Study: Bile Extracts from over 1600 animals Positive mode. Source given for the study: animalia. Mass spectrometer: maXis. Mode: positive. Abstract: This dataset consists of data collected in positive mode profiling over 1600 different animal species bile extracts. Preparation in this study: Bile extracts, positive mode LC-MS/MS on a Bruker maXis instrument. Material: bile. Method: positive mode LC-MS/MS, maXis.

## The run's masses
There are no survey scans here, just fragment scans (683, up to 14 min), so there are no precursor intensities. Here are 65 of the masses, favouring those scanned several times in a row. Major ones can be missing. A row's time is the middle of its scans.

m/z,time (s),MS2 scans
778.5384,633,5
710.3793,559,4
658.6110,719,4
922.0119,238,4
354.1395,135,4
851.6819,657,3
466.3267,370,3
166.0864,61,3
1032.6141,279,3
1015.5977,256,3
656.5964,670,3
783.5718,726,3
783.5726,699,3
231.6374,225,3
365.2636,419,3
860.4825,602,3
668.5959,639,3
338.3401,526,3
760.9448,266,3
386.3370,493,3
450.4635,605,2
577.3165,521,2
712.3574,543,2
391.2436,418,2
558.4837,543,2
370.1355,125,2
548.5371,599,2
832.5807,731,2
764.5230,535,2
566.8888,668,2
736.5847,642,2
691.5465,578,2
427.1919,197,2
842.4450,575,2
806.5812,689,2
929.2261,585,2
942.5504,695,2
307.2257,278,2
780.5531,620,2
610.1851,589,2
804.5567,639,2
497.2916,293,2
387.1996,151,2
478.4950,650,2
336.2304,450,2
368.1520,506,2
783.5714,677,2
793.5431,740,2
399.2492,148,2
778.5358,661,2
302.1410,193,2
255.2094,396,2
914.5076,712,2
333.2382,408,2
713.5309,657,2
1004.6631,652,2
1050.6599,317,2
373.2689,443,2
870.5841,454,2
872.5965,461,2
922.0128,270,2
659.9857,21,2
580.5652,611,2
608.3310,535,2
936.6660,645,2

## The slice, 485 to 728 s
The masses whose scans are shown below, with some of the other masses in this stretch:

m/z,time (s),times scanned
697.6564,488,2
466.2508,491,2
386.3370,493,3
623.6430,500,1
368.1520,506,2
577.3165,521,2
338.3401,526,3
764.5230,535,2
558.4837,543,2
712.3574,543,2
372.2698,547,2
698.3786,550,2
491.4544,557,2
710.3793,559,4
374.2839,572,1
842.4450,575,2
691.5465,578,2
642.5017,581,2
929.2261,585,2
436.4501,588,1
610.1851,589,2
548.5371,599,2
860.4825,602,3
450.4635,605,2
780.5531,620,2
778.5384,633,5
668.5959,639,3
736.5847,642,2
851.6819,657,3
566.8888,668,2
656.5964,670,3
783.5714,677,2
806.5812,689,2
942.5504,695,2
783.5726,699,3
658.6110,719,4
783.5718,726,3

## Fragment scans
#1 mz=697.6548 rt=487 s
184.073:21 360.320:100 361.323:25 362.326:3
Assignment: Tentative composition C44H86N2NaO2+. This ion alone may not settle the call.
Peak assignments:
360.320: C22H43NNaO+

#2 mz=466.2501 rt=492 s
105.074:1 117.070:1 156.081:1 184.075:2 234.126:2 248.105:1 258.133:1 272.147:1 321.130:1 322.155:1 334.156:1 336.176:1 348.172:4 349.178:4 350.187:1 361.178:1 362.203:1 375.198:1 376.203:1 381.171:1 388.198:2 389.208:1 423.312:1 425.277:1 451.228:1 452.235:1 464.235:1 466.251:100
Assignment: Small ions: 156.081 C11H10N+. Ranked ion formulas (unconfirmed): C27H36N3O2S+ 0.09.

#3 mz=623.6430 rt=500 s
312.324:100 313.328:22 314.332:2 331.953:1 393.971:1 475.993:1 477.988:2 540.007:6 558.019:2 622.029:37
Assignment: Tentative composition C40H83N2O2+.
Peak assignments:
312.324: C20H42NO+

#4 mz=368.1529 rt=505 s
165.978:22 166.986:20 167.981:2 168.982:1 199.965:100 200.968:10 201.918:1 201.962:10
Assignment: Tentative composition C19H30NS3+. Much of the strong signal is not assigned to this ion.

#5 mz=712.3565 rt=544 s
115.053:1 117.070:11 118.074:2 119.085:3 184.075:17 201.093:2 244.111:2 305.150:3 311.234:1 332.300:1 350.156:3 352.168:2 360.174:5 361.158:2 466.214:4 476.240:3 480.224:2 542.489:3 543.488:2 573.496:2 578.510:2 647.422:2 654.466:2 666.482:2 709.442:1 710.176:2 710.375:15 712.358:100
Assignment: Small ions: 117.070 C9H9+.

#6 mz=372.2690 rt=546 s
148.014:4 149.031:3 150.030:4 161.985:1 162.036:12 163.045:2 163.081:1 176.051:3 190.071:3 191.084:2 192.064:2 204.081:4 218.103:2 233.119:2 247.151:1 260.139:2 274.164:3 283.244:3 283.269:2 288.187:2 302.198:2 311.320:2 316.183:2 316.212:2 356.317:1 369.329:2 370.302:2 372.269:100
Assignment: Composition C24H38NS+; not identified further. This scan alone may not settle the call.

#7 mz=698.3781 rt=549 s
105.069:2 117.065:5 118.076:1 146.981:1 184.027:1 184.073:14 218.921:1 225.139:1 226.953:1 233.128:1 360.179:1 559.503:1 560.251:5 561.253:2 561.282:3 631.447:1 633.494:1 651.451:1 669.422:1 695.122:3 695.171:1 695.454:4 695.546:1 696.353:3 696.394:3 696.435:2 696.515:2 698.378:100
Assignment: Not annotated.

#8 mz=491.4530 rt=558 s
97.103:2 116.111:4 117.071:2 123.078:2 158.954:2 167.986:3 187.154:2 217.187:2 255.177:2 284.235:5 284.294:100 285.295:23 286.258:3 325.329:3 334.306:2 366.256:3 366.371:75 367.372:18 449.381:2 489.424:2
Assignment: Ranked ion formulas (unconfirmed): C31H59N2O2+ 0.14.

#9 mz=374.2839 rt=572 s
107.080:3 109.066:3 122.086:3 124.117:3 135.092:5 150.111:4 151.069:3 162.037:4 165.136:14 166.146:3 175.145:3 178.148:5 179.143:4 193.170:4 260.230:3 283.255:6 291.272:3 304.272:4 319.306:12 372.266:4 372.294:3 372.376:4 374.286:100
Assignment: Small ions: 150.111 C6H16NO3+, 109.066 C7H9O+, 107.080 C3H11N2O2+.

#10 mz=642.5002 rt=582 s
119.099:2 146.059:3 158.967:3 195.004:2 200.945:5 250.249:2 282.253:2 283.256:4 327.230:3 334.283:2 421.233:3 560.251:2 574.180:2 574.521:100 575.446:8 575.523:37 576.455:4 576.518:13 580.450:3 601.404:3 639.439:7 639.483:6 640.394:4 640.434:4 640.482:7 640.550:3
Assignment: Likely inorganic or metal-containing ion.

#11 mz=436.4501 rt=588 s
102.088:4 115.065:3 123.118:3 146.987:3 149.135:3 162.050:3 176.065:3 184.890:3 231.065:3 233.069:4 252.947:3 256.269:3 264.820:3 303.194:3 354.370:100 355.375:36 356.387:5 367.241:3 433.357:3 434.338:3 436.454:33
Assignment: Composition C29H58NO+; not identified further. This scan alone may not settle the call.
Chance of each structure for C29H57NO [M+H]+:
N-cyclohexyl-N-methyldocosanamide, CCCCCCCCCCCCCCCCCCCCCC(=O)N(C)C1CCCCC1: 0.10
CCCCCCCCCCCCCCCCCCCCCCC(=O)NC1CCCCC1 (in silico): 0.07
something else: 0.83
Peak assignments:
354.370: C23H48NO+
356.387: C23H50NO+
436.454: C29H58NO+ (precursor)

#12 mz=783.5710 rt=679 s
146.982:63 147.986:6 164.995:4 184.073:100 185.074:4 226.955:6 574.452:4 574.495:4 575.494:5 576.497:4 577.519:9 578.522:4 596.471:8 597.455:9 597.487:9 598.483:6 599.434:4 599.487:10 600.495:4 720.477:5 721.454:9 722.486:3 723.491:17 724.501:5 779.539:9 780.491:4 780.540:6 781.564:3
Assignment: Tentative composition C42H82NNaO8P+. The selected precursor is its M+1 isotope peak.

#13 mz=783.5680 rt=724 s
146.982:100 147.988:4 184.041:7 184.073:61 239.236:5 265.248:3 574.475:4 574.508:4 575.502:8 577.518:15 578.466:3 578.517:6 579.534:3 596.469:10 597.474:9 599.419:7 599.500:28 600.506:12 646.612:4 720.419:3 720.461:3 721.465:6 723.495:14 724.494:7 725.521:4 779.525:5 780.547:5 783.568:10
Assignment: Tentatively the lipid PC 34:1 (C42H82NO8P, [M+Na]+). The selected precursor is its M+1 isotope peak.

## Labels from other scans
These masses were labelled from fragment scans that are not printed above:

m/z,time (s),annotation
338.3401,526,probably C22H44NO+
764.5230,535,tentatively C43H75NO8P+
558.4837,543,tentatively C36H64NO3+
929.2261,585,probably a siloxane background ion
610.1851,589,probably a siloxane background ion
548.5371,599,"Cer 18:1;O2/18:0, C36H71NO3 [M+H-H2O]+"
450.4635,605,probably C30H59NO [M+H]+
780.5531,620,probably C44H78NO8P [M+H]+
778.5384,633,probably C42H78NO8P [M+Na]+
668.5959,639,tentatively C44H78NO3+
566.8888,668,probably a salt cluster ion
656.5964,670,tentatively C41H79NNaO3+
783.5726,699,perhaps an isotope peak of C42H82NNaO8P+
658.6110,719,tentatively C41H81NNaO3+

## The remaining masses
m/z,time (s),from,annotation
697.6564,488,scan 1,tentatively C44H86N2NaO2+
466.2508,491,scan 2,unlabelled
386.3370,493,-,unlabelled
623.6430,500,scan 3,tentatively C40H83N2O2+
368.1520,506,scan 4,tentatively C19H30NS3+ (the spectrum may be mixed)
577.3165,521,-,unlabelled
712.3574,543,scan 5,unlabelled
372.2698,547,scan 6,probably C24H38NS+
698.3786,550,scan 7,unlabelled
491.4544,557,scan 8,unlabelled
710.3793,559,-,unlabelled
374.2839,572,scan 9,unlabelled
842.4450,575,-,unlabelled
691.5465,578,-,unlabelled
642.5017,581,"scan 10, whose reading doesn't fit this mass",unlabelled
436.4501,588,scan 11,probably C29H58NO+
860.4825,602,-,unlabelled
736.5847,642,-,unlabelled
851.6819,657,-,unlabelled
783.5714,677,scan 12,perhaps an isotope peak of C42H82NNaO8P+
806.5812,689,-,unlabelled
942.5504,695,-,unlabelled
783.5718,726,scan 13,perhaps an isotope peak of C42H82NNaO8P+